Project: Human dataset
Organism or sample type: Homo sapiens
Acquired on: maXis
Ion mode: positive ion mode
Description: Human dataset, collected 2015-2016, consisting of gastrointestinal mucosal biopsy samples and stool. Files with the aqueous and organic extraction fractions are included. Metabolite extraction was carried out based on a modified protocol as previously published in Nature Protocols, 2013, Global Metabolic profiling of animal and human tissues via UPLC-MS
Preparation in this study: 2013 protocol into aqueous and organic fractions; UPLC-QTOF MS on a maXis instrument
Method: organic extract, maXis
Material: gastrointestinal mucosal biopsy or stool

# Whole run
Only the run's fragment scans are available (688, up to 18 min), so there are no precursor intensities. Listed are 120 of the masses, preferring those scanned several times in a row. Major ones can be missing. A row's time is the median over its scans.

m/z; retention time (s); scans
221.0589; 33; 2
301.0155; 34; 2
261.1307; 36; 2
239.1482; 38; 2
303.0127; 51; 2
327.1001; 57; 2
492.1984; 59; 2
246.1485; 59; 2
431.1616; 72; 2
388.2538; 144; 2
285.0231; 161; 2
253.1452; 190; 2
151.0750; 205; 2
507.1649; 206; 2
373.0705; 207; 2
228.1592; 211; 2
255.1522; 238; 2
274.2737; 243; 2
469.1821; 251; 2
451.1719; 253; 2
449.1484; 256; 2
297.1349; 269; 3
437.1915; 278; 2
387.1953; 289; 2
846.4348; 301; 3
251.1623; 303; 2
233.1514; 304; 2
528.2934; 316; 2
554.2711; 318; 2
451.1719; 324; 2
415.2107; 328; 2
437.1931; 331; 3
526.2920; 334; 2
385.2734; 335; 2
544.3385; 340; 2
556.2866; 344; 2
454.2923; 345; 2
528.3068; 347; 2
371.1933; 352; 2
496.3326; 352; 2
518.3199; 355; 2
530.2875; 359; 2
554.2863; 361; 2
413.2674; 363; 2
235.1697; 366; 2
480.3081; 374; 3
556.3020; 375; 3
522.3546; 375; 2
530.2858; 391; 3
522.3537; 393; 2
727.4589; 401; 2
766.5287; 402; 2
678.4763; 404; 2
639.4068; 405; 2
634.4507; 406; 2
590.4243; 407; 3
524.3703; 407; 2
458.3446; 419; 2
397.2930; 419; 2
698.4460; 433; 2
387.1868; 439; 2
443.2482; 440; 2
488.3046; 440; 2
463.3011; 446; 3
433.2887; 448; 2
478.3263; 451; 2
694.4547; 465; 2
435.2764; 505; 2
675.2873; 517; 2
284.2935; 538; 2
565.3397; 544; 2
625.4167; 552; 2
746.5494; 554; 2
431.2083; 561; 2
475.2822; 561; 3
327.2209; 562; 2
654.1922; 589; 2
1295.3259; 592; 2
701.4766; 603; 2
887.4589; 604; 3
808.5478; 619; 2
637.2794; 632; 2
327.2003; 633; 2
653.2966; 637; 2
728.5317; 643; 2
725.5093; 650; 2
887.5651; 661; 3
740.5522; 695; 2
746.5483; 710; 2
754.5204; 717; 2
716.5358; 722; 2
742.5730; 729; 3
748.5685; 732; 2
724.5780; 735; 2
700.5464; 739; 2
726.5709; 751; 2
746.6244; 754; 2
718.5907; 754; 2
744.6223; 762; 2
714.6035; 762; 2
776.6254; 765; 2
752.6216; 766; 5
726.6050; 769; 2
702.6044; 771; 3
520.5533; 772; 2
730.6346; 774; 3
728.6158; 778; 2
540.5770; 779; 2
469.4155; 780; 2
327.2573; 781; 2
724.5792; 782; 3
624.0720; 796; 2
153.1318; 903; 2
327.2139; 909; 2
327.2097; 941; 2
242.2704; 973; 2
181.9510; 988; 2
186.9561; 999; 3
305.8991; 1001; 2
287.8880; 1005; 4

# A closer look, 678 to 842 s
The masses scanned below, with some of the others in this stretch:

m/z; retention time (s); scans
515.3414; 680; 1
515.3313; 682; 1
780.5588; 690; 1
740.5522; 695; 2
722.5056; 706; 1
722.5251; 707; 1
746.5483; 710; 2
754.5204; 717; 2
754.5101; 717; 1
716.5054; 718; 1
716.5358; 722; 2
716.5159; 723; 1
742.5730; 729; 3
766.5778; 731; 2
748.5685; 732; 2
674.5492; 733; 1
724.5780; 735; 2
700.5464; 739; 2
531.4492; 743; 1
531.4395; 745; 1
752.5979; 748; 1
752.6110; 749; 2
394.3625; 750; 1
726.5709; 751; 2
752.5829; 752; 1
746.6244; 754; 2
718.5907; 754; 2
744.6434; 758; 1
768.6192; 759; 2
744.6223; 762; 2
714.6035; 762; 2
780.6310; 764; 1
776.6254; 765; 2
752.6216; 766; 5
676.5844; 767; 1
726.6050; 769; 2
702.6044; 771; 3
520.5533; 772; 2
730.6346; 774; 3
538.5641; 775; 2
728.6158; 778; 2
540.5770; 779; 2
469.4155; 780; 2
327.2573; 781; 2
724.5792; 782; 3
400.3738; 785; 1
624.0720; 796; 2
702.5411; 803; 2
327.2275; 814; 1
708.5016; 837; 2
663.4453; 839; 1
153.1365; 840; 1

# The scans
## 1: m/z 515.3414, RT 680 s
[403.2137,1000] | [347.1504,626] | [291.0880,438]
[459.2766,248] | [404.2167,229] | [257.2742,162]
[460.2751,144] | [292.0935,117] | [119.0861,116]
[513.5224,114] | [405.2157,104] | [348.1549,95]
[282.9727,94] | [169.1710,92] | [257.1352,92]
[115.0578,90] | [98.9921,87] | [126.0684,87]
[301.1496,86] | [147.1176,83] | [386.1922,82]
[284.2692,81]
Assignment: Mass differences fit C4H8 to 459.2766. Small ions: 147.1176 C11H15+, 119.0861 C9H11+.

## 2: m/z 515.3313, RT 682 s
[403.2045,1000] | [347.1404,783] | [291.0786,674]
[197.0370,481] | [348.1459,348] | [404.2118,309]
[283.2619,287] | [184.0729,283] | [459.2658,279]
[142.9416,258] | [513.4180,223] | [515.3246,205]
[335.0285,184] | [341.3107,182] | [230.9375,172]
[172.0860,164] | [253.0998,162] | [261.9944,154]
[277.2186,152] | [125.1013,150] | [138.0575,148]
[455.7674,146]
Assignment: Mass differences fit C4H8 to 459.2658.

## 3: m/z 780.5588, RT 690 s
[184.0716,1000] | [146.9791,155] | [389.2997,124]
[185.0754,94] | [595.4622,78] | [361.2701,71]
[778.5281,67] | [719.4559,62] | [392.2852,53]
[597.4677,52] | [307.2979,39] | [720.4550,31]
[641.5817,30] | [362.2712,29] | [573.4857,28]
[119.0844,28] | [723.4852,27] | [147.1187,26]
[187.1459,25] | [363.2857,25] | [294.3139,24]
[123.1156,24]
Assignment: Best ion formula, uncertain: C44H79NO8P+. Estimated probability 0.88. Class: Glycerophospholipids. This scan alone may not settle the call.
Peak formulas, by exact mass: m/z 361.2701 C23H37O3+ | m/z 184.0716 C5H15NO4P+

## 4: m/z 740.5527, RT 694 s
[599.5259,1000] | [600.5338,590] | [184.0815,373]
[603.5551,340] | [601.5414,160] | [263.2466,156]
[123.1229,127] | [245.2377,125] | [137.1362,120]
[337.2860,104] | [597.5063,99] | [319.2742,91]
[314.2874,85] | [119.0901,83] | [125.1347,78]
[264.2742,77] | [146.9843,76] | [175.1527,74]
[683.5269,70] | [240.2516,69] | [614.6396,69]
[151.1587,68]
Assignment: Unassigned.

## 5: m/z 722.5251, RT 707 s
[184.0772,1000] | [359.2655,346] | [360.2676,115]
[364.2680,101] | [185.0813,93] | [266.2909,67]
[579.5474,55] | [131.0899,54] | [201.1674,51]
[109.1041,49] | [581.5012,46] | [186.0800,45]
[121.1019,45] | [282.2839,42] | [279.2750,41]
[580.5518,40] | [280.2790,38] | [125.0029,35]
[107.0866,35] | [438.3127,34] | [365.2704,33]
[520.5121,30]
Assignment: Best ion formula, uncertain: C38H77NO9P+. This scan alone may not settle the call.

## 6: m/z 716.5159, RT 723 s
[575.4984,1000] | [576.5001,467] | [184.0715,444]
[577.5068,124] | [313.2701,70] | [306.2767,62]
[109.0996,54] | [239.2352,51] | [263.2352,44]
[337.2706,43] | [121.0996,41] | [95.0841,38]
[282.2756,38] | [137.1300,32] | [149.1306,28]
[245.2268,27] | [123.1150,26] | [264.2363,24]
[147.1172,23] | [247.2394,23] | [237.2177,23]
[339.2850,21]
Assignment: Best ion formula, uncertain: C39H75NO8P+. This scan alone may not settle the call. Estimated probability 0.79.
Peak formulas, by exact mass: m/z 575.4984 C37H67O4+ | m/z 337.2706 C21H37O3+ | m/z 306.2767 C20H36NO+ | m/z 263.2352 C18H31O+ | m/z 239.2352 C16H31O+ | m/z 184.0715 C5H15NO4P+ | m/z 121.0996 C9H13+ | m/z 109.0996 C8H13+

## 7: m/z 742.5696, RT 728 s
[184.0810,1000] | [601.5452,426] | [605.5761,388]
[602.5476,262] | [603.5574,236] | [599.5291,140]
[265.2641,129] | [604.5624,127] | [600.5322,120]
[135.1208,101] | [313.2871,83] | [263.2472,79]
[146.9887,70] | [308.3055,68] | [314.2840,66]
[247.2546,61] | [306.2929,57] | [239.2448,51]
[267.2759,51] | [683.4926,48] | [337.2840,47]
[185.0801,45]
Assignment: Best ion formula, uncertain: C42H81NO7P+. Estimated probability 0.87.
Peak formulas, by exact mass: m/z 604.5624 C39H74NO3+ | m/z 602.5476 C39H72NO3+ | m/z 600.5322 C39H70NO3+ | m/z 337.2840 C18H42O3P+ | m/z 314.2840 C22H36N+ | m/z 313.2871 C23H37+ | m/z 185.0801 C9H13O4+

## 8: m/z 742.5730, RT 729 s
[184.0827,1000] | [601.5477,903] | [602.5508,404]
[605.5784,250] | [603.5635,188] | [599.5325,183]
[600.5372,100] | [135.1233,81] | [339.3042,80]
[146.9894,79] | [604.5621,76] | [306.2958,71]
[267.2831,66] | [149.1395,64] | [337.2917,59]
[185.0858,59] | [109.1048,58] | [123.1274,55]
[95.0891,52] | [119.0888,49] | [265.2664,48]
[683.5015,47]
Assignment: Best ion formula, uncertain: C42H81NO7P+. Estimated probability 0.87.
Peak formulas, by exact mass: m/z 683.5015 C39H72O7P+ (loss of C3H9N) | m/z 604.5621 C39H74NO3+ | m/z 339.3042 C25H39+

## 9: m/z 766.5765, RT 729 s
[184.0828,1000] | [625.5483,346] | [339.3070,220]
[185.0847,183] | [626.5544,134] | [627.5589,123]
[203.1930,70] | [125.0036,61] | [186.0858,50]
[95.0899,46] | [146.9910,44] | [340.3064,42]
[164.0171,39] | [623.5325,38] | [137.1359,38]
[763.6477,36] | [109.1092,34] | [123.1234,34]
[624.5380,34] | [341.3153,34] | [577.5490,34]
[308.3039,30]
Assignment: Best ion formula, uncertain: C44H81NO7P+. This scan alone may not settle the call.

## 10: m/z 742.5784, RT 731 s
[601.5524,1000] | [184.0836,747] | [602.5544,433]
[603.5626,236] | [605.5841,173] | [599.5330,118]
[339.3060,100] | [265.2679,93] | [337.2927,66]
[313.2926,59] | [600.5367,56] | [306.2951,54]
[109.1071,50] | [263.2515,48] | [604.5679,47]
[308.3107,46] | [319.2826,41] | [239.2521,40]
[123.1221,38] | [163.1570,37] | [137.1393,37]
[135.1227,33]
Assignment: Best ion formula, uncertain: C42H81NO7P+. Estimated probability 0.87.
Peak formulas, by exact mass: m/z 605.5841 C40H77O3+ | m/z 601.5524 C40H73O3+ | m/z 339.3060 C25H39+ | m/z 319.2826 C18H39O4+

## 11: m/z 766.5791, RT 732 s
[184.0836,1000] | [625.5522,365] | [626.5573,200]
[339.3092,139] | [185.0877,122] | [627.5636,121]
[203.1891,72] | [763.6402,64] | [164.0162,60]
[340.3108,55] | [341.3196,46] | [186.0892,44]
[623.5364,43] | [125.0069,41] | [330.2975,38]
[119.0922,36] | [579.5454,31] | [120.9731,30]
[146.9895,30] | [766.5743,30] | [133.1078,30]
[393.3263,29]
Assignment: Best ion formula, uncertain: C44H81NO7P+. Some main peaks are unassigned, so the spectrum may be mixed.

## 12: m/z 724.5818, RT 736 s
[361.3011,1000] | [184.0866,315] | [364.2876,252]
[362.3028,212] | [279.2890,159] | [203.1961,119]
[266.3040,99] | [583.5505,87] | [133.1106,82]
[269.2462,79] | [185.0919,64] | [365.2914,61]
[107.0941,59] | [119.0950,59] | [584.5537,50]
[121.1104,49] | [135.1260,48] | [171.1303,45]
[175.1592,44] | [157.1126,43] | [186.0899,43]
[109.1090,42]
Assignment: Candidate ion formulas, none certain: C39H83NO8P+ 0.25.

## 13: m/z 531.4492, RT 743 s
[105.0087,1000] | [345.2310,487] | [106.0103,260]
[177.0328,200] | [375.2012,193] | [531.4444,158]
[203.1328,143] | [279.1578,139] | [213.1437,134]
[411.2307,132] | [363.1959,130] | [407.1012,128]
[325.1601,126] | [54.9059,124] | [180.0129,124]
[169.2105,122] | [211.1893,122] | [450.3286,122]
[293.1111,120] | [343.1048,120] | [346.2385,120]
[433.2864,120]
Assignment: Candidate ion formulas, none certain: C33H59N2O3+ 0.10.

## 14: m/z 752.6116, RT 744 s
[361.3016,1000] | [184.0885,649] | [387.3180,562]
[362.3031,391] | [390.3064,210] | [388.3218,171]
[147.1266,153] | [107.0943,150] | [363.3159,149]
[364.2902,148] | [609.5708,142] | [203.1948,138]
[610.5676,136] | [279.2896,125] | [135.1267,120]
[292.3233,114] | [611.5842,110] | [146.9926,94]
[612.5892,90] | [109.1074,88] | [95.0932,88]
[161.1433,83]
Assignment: Candidate ion formulas, none certain: C41H87NO8P+ 0.18.

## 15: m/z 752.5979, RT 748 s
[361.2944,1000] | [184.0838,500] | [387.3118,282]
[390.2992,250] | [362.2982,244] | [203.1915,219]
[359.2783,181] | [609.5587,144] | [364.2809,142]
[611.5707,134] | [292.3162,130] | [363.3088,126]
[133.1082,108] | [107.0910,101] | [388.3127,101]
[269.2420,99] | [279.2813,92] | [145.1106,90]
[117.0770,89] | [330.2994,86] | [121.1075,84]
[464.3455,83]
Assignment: Candidate ion formulas, none certain: C44H83NO6P+ 0.13.

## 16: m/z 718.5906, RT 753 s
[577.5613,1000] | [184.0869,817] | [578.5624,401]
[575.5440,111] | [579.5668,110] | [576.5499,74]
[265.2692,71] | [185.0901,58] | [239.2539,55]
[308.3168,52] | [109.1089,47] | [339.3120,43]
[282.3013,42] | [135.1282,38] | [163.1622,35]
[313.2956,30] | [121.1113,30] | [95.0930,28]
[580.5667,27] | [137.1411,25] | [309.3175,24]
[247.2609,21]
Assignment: Best ion formula, uncertain: C44H80NO6+. This scan alone may not settle the call. Estimated probability 0.70.
Peak formulas, by exact mass: m/z 576.5499 C41H70N+

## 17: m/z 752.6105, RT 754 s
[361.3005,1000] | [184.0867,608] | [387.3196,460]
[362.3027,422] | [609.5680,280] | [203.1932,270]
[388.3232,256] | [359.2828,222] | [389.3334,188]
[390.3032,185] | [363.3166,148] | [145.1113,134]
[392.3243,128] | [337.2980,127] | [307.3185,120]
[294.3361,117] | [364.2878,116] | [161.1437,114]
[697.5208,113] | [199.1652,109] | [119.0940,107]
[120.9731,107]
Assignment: Candidate ion formulas, none certain: C41H87NO8P+ 0.11.

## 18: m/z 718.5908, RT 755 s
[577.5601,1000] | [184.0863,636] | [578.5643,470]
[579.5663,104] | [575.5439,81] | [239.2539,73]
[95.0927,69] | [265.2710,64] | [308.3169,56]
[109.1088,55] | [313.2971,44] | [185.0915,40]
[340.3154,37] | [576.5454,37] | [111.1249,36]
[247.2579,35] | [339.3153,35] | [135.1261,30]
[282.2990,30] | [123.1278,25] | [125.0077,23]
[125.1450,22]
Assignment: Best ion formula, uncertain: C44H80NO6+. This scan alone may not settle the call. Estimated probability 0.70.

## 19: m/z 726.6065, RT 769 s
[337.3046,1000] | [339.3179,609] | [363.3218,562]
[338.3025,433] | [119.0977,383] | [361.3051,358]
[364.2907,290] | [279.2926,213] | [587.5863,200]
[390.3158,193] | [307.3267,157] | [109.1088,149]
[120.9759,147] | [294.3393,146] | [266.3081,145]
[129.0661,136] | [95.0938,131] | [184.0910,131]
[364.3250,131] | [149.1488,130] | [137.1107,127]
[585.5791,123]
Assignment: Not annotated.

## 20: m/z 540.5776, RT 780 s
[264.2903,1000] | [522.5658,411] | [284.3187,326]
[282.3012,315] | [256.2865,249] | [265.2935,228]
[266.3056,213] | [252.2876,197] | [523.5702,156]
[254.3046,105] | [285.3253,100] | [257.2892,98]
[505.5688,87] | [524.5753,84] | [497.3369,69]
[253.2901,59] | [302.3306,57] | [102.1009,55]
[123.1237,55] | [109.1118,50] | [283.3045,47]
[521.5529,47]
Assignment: Mass differences fit H2O to 522.5658. Small ions: 102.1009 C4H12N3+.

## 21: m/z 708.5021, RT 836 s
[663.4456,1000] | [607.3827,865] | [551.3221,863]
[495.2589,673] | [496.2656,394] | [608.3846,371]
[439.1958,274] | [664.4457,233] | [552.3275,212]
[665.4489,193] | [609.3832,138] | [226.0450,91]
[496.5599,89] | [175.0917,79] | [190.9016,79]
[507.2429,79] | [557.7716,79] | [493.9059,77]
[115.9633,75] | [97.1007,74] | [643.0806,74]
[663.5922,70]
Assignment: Mass differences fit C2H7N to 663.4456. Small ions: 97.1007 C7H13+.

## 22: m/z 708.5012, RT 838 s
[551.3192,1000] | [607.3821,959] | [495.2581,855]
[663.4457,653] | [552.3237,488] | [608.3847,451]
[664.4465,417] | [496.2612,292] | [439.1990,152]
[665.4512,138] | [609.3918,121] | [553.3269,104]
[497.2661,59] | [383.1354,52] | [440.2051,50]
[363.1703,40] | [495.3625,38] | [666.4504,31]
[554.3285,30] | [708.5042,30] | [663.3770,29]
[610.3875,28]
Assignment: Candidate ion formulas, none certain: C38H71NNaO9+ 0.09. Mass differences fit C2H7N to 663.4457.

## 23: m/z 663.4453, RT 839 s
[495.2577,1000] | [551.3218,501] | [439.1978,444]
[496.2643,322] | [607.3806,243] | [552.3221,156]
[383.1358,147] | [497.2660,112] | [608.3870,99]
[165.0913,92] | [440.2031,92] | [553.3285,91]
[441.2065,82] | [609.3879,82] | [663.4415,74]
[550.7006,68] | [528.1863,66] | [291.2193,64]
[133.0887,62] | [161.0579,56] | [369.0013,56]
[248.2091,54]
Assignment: Candidate ion formulas, none certain: C38H63O9+ 0.29. Mass differences fit C4H8 to 607.3806.

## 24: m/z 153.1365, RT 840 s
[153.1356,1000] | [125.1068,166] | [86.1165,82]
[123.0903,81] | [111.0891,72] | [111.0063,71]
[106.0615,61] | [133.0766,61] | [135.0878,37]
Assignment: Mass differences fit C3H6 to 111.0891. Small ions: 125.1068 C7H13N2+.

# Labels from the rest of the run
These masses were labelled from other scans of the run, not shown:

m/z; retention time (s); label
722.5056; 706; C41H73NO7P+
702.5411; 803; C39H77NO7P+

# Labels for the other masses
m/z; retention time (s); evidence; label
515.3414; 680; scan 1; unknown
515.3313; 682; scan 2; unknown
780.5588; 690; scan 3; tentatively C44H79NO8P+
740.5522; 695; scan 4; unknown
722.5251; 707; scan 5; tentatively C38H77NO9P+
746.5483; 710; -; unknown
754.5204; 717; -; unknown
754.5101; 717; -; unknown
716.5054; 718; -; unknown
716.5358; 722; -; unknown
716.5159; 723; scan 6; tentatively C39H75NO8P+
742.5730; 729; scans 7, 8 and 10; tentatively C42H81NO7P+
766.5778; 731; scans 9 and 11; tentatively C44H81NO7P+
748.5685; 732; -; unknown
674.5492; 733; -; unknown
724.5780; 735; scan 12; unknown
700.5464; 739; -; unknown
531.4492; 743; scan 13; unknown
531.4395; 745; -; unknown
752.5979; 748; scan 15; unknown
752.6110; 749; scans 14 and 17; unknown
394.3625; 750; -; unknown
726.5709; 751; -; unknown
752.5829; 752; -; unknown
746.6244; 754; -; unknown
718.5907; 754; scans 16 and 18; tentatively C44H80NO6+
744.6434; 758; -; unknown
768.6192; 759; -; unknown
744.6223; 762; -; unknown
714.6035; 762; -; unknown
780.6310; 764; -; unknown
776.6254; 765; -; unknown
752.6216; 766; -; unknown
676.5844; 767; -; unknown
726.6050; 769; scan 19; unknown
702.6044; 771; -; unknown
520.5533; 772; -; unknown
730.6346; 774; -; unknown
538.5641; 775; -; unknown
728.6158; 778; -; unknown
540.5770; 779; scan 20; unknown
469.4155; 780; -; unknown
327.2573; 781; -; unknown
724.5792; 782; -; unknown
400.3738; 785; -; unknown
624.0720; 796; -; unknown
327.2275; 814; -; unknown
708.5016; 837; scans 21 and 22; unknown
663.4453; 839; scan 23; unknown
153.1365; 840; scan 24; unknown